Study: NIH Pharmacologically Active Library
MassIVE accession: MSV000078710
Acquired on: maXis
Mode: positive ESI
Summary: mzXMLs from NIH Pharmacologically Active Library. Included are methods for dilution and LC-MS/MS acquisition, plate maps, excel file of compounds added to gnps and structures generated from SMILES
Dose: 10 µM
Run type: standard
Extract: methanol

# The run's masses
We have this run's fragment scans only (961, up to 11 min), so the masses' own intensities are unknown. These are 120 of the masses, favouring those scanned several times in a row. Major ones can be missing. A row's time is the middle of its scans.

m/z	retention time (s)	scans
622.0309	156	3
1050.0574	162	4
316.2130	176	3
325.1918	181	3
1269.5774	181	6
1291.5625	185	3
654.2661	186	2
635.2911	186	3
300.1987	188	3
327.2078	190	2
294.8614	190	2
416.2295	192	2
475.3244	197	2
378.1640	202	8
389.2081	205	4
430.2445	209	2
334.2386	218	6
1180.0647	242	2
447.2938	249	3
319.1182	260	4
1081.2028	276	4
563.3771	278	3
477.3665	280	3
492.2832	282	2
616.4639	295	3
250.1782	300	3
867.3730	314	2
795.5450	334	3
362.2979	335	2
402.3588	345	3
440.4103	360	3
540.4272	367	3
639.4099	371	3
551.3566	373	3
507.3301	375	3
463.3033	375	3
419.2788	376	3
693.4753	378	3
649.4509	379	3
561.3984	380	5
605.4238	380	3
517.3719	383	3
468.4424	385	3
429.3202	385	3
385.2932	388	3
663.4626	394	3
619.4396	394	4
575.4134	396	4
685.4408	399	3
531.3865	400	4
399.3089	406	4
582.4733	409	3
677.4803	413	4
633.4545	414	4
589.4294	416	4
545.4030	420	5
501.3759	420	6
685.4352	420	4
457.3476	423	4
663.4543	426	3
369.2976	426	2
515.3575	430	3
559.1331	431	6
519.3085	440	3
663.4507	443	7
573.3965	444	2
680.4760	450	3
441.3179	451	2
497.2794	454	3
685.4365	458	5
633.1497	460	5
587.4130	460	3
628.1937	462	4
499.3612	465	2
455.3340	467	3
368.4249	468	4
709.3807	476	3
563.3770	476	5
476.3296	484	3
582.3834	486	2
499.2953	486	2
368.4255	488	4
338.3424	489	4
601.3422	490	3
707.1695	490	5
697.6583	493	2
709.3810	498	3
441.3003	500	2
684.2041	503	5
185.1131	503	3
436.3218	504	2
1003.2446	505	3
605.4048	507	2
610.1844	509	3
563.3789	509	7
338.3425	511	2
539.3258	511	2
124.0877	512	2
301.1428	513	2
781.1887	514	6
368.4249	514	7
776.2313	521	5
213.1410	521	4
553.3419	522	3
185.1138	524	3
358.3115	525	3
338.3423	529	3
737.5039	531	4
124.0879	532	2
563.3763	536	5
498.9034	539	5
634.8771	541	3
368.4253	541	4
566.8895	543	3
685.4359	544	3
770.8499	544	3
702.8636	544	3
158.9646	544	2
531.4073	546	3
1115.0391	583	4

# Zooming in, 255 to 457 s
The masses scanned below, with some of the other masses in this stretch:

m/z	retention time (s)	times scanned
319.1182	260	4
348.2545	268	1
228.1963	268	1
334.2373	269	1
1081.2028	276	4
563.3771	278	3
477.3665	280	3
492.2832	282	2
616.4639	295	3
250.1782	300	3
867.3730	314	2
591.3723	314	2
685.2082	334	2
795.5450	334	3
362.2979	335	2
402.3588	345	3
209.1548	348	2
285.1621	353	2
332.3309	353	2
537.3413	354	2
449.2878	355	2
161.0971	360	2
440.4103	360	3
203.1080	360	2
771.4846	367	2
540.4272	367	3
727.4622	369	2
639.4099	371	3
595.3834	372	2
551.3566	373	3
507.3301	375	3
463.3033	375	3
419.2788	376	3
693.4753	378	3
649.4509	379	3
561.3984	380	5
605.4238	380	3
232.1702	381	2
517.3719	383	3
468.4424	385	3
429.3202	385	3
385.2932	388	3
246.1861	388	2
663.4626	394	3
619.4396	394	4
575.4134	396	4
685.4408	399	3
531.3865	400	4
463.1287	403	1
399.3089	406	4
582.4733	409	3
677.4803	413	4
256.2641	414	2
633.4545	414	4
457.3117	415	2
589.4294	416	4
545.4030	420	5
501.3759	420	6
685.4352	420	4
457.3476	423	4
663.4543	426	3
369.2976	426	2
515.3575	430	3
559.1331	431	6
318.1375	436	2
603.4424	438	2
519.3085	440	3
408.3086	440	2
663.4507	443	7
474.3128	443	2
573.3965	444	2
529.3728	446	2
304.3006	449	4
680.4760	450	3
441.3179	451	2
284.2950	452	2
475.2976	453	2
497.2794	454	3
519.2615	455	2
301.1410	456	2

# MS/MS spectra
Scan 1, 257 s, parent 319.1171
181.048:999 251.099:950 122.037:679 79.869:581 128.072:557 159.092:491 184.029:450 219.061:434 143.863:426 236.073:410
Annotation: Best ion formula, uncertain: C17H19O6+. A better scan would help confirm this. Much of the strong signal is not assigned to this ion.

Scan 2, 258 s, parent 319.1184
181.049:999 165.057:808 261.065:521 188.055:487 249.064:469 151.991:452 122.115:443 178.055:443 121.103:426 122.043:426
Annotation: Best ion formula, uncertain: C17H19O6+. A better scan would help confirm this. Much of the strong signal is not assigned to this ion.

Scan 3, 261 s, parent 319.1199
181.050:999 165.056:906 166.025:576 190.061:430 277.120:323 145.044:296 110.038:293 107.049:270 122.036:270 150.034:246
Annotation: [M+H]+ of C17H18O6; best candidate, uncertain: Dechlorogriseofulvin, COC1=CC(=O)CC(C)C12Oc1cc(OC)cc(OC)c1C2=O. Much of the strong signal is not assigned to this ion.

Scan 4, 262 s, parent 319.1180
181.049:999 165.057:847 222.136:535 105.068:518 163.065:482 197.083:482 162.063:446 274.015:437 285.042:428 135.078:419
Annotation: Best ion formula, uncertain: C17H19O6+. A better scan would help confirm this. Much of the strong signal is not assigned to this ion.

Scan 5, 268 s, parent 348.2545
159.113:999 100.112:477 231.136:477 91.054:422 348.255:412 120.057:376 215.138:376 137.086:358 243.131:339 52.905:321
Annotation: Best ion formula, uncertain: C21H34NO3+. Much of the strong signal is not assigned to this ion.

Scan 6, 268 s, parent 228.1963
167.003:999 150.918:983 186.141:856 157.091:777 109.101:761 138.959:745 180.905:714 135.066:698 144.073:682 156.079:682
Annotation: Best ion formula, uncertain: C13H26NO2+. A better scan would help confirm this. Much of the strong signal is not assigned to this ion.

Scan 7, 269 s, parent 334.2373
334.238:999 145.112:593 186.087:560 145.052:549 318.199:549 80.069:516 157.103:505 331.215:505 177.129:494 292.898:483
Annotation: Best ion formula, uncertain: C20H32NO3+. A better scan would help confirm this. Much of the strong signal is not assigned to this ion.

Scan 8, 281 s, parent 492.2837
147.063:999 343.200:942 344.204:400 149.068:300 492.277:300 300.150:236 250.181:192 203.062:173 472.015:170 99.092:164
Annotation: Best structure, with high confidence: Lidoflazine, Cc1cccc(C)c1NC(=O)CN1CCN(CCCC(c2ccc(F)cc2)c2ccc(F)cc2)CC1 (C30H35F2N3O, [M+H]+). (p = 1.00).
Assigned peaks:
- 99.092 = C5H11N2+
- 147.063 = C7H9F2O+
- 203.062 = C11H8FN2O+
- 343.200 = C21H25F2N2+ (*CN1CCN(CCCC(c2ccc(F)cc2)c2ccc(F)cc2)CC1)
- 492.277 = C30H36F2N3O+ precursor
Chance of each structure for C30H35F2N3O [M+H]+:
- Lidoflazine, Cc1cccc(C)c1NC(=O)CN1CCN(CCCC(c2ccc(F)cc2)c2ccc(F)cc2)CC1: 1.00
- other: 0.00

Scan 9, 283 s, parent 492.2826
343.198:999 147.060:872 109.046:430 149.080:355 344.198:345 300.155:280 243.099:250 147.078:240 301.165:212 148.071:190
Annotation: Best structure, with high confidence: Lidoflazine, Cc1cccc(C)c1NC(=O)CN1CCN(CCCC(c2ccc(F)cc2)c2ccc(F)cc2)CC1 (C30H35F2N3O, [M+H]+). (p = 1.00). Likely class: Benzene and substituted derivatives.
Assigned peaks:
- 243.099 = C16H13F2+
- 300.155 = C19H20F2N+
- 343.198 = C21H25F2N2+ (*CN1CCN(CCCC(c2ccc(F)cc2)c2ccc(F)cc2)CC1)
- 344.198 = C24H26NO+
Chance of each structure for C30H35F2N3O [M+H]+:
- Lidoflazine, Cc1cccc(C)c1NC(=O)CN1CCN(CCCC(c2ccc(F)cc2)c2ccc(F)cc2)CC1: 1.00
- other: 0.00

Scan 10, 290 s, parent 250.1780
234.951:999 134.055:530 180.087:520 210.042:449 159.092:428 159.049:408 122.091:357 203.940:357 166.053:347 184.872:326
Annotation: Best ion formula, uncertain: C15H24NO2+. A better scan would help confirm this. Much of the strong signal is not assigned to this ion.

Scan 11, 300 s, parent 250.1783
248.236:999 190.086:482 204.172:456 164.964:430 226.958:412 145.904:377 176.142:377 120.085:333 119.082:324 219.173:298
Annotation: Best ion formula, uncertain: C15H24NO2+. A better scan would help confirm this. Much of the strong signal is not assigned to this ion.

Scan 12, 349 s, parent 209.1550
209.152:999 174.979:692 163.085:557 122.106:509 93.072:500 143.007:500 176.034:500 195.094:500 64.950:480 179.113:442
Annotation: Best ion formula, uncertain: C13H21O2+. A better scan would help confirm this. Much of the strong signal is not assigned to this ion.

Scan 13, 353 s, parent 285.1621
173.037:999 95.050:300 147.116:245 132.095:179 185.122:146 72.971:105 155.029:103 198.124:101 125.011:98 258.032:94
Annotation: Ion C15H26O3P+, likely [M+H]+ of C15H25O3P; structure open. (p = 0.91). Likely class: Benzene and substituted derivatives. A better scan would help confirm this.
Assigned peaks:
- 147.116 = C11H15+
- 173.037 = C7H10O3P+

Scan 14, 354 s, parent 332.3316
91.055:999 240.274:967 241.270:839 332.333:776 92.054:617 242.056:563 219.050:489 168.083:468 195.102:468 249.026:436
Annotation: Tentatively Benzyl-dimethyl-tetradecylammonium, CCCCCCCCCCCCCC[N+](C)(C)Cc1ccccc1 or a related isomer (C23H42N, [M]+). Much of the strong signal is not assigned to this ion.

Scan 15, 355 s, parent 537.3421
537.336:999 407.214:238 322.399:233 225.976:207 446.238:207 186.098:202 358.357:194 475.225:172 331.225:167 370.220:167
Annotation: Best ion formula, uncertain: C28H50NaO8+. A better scan would help confirm this. Much of the strong signal is not assigned to this ion.

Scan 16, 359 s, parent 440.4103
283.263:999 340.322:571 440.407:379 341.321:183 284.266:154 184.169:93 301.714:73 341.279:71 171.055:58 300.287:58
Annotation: Ion C27H54NO3+, likely [M+H]+ of C27H53NO3; structure open. (p = 0.89). Likely class: Fatty Acyls.
Assigned peaks:
- 184.169 = C11H22NO+
- 283.263 = C18H35O2+
- 300.287 = C18H38NO2+
- 340.322 = C21H42NO2+
- 341.321 = C25H41+
- 440.407 = C27H54NO3+ precursor
Chance of each structure for C27H53NO3 [M+H]+:
- CCCCCCCCCCCCCCCC(=O)OCCN1C(C)(C)CC(O)CC1(C)C (in silico): 0.21
- other: 0.79

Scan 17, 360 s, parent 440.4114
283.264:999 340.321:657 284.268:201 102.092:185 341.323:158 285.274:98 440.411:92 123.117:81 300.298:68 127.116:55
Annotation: Ion C27H54NO3+, likely [M+H]+ of C27H53NO3; structure open. (p = 0.91). Likely class: Fatty Acyls.
Assigned peaks:
- 102.092 = C5H12NO+
- 123.117 = C9H15+
- 283.264 = C18H35O2+
- 340.321 = C21H42NO2+
- 440.411 = C27H54NO3+ precursor
Chance of each structure for C27H53NO3 [M+H]+:
- CCCCCCCCCCCCCCCC(=O)OCCN1C(C)(C)CC(O)CC1(C)C (in silico): 0.21
- other: 0.79

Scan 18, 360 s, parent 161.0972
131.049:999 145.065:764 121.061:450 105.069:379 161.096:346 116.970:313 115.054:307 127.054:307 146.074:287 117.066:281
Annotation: Composition C11H13O+; not identified further.

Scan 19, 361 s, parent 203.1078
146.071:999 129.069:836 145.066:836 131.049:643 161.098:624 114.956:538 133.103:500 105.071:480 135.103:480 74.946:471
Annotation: Composition C13H15O2+; not identified further. A better scan would help confirm this. Much of the strong signal is not assigned to this ion.

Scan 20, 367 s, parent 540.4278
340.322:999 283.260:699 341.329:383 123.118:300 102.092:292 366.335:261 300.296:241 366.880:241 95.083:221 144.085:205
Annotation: Best ion formula, uncertain: C31H58NO6+. A better scan would help confirm this. Much of the strong signal is not assigned to this ion.

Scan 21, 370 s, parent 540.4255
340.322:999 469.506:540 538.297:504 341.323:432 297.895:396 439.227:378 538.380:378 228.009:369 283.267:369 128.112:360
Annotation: Best ion formula, uncertain: C31H58NO6+. Much of the strong signal is not assigned to this ion.

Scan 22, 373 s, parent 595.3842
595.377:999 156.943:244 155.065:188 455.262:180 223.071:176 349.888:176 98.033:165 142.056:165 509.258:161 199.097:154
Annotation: Best ion formula, uncertain: C33H55O9+. A better scan would help confirm this.

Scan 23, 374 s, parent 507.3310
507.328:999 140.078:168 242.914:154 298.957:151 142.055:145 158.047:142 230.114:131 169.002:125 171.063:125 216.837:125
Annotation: Best ion formula, uncertain: C29H47O7+. A better scan would help confirm this. Much of the strong signal is not assigned to this ion.

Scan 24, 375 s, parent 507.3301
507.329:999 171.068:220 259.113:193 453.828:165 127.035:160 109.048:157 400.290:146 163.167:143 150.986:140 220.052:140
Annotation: Best ion formula, uncertain: C29H47O7+. A better scan would help confirm this. Much of the strong signal is not assigned to this ion.

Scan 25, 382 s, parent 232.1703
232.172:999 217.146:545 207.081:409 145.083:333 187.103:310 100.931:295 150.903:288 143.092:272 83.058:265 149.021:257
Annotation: Best ion formula, uncertain: C15H22NO+. A better scan would help confirm this. Much of the strong signal is not assigned to this ion.

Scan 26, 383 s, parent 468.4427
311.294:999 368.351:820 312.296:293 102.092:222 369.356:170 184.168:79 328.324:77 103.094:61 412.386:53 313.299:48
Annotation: Tentatively CCCCCCCCCCCCCCCCCC(=O)OCCN1C(C)(C)CC(O)CC1(C)C or a related isomer (C29H57NO3, [M+H]+). (p = 0.60). Likely class: Fatty Acyls.
Assigned peaks:
- 102.092 = C5H12NO+
- 184.168 = C11H22NO+
- 311.294 = C20H39O2+
- 368.351 = C23H46NO2+

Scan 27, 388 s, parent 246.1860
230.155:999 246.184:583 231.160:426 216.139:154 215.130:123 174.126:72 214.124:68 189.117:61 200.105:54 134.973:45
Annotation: Ion C16H24NO+, likely [M+H]+ of C16H23NO; structure open. (p = 0.91).
Assigned peaks:
- 174.126 = C12H16N+ (loss of C4H8O)
- 216.139 = C14H18NO+ (loss of C2H6)
- 230.155 = C15H20NO+ (loss of CH4)
- 246.184 = C16H24NO+ precursor
Chance of each structure for C16H23NO [M+H]+:
- 5,7-ditert-butyl-2-methyl-1,3-benzoxazole, Cc1nc2cc(C(C)(C)C)cc(C(C)(C)C)c2o1: 0.33
- 6,8-ditert-butyl-2H-pyrano[2,3-c]pyridine, CC(C)(C)c1cc2c(c(C(C)(C)C)n1)OCC=C2: 0.04
- other: 0.63

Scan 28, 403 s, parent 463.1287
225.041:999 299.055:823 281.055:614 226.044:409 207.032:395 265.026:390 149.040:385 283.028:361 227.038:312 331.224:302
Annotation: Reads as siloxane background ion. (p = 0.82)

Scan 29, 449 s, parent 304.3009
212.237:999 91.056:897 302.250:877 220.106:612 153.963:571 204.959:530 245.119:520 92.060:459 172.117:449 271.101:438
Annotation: Tentatively Benzododecinium, CCCCCCCCCCCC[N+](C)(C)Cc1ccccc1 or a related isomer (C21H38N, [M]+). Much of the strong signal is not assigned to this ion.

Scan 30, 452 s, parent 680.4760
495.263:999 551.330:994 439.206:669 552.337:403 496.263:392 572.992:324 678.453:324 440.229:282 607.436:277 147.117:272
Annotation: Best ion formula, uncertain: C42H67NO4P+. A better scan would help confirm this. (p = 0.75).
Assigned peaks:
- 147.117 = C11H15+
- 439.206 = C26H32O4P+
- 440.229 = C26H35NO3P+
- 495.263 = C30H40O4P+
- 496.263 = C29H39NO4P+
- 551.330 = C34H48O4P+

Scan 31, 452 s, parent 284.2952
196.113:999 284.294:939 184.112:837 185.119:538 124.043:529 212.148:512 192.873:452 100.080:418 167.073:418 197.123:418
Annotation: Best ion formula, uncertain: C18H38NO+. Much of the strong signal is not assigned to this ion.

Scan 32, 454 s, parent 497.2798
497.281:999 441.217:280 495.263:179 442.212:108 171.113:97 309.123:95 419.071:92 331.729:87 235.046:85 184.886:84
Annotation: Composition C28H43NaO4P+; not identified further. Another ion of the same compound would help confirm this.

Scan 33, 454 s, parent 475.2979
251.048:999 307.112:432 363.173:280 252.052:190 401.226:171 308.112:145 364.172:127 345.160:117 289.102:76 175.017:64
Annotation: Best ion formula, uncertain: C28H44O4P+.

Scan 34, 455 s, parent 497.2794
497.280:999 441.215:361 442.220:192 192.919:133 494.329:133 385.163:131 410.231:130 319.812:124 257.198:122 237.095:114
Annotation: Composition C28H43NaO4P+; not identified further. Another ion of the same compound would help confirm this.

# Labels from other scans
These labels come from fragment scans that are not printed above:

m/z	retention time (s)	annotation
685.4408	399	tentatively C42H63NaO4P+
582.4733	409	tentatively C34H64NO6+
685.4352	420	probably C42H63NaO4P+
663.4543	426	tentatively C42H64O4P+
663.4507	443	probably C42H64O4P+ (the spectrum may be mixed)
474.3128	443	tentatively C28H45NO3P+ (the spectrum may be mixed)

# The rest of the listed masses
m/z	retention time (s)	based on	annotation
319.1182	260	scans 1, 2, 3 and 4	tentatively Dechlorogriseofulvin, C17H18O6 [M+H]+ (the spectrum may be mixed)
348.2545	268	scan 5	tentatively C21H34NO3+ (the spectrum may be mixed)
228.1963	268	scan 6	tentatively C13H26NO2+ (the spectrum may be mixed)
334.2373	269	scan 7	tentatively C20H32NO3+ (the spectrum may be mixed)
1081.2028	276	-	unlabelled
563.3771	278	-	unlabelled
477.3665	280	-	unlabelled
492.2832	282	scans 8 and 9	Lidoflazine, C30H35F2N3O [M+H]+
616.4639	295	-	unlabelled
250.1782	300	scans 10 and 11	tentatively C15H24NO2+ (the spectrum may be mixed)
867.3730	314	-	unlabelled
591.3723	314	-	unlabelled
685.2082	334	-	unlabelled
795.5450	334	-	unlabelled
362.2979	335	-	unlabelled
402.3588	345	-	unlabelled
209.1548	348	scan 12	tentatively C13H21O2+ (the spectrum may be mixed)
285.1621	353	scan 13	probably C15H25O3P [M+H]+
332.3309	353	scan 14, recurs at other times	tentatively Benzyl-dimethyl-tetradecylammonium or an isomer, C23H42N [M]+ (the spectrum may be mixed), usually a lab contaminant (perhaps background, or a peak's tail)
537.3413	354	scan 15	tentatively C28H50NaO8+ (the spectrum may be mixed), in a PEG-type series, so probably a contaminant
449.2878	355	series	likely a PEG-type polymer or detergent, in a series with steps of C2H4O
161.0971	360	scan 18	probably C11H13O+
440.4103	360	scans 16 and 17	probably C27H53NO3 [M+H]+
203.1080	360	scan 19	probably C13H15O2+ (the spectrum may be mixed)
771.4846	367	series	likely a PEG-type polymer or detergent, in a series with steps of C2H4O
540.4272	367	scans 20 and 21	tentatively C31H58NO6+ (the spectrum may be mixed)
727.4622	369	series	likely a PEG-type polymer or detergent, in a series with steps of C2H4O
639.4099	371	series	likely a PEG-type polymer or detergent, in a series with steps of C2H4O
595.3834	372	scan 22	tentatively C33H55O9+, in a PEG-type series, so probably a contaminant
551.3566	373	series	likely a PEG-type polymer or detergent, in a series with steps of C2H4O
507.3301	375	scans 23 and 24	tentatively C29H47O7+ (the spectrum may be mixed), in a PEG-type series, so probably a contaminant
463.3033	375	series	likely a PEG-type polymer or detergent, in a series with steps of C2H4O
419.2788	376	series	likely a PEG-type polymer or detergent, in a series with steps of C2H4O
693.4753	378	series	likely a PEG-type polymer or detergent, in a series with steps of C2H4O
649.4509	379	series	likely a PEG-type polymer or detergent, in a series with steps of C2H4O
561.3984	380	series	likely a PEG-type polymer or detergent, in a series with steps of C2H4O
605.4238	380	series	likely a PEG-type polymer or detergent, in a series with steps of C2H4O
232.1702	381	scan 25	tentatively C15H22NO+ (the spectrum may be mixed)
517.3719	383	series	likely a PEG-type polymer or detergent, in a series with steps of C2H4O
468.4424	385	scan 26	tentatively CCCCCCCCCCCCCCCCCC(=O)OCCN1C(C)(C)CC(O)CC1(C)C or an isomer, C29H57NO3 [M+H]+, usually a lab contaminant
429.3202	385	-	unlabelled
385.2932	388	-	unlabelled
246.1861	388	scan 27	probably C16H23NO [M+H]+
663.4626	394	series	likely a PEG-type polymer or detergent, in a series with steps of C2H4O
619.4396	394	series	likely a PEG-type polymer or detergent, in a series with steps of C2H4O
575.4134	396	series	likely a PEG-type polymer or detergent, in a series with steps of C2H4O
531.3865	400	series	likely a PEG-type polymer or detergent, in a series with steps of C2H4O
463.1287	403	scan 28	probably a siloxane background ion
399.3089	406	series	likely a PEG-type polymer or detergent, in a series with steps of C2H4O
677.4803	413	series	likely a PEG-type polymer or detergent, in a series with steps of C2H4O
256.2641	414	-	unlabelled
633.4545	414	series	likely a PEG-type polymer or detergent, in a series with steps of C2H4O
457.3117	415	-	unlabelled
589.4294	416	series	likely a PEG-type polymer or detergent, in a series with steps of C2H4O
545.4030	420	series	likely a PEG-type polymer or detergent, in a series with steps of C2H4O
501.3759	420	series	likely a PEG-type polymer or detergent, in a series with steps of C2H4O
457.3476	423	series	likely a PEG-type polymer or detergent, in a series with steps of C2H4O
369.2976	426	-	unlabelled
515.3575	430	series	likely a PEG-type polymer or detergent, in a series with steps of C2H4O
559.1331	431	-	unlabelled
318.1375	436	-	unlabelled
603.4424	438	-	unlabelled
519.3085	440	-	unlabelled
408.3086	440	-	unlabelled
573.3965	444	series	likely a PEG-type polymer or detergent, in a series with steps of C2H4O
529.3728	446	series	likely a PEG-type polymer or detergent, in a series with steps of C2H4O
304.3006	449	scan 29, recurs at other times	tentatively Benzododecinium or an isomer, C21H38N [M]+ (the spectrum may be mixed), usually a lab contaminant (perhaps background, or a peak's tail)
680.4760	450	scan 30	tentatively C42H67NO4P+
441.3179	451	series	likely a PEG-type polymer or detergent, in a series with steps of C2H4O
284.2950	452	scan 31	tentatively C18H38NO+ (the spectrum may be mixed)
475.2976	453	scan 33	tentatively C28H44O4P+
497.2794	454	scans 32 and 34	probably C28H43NaO4P+
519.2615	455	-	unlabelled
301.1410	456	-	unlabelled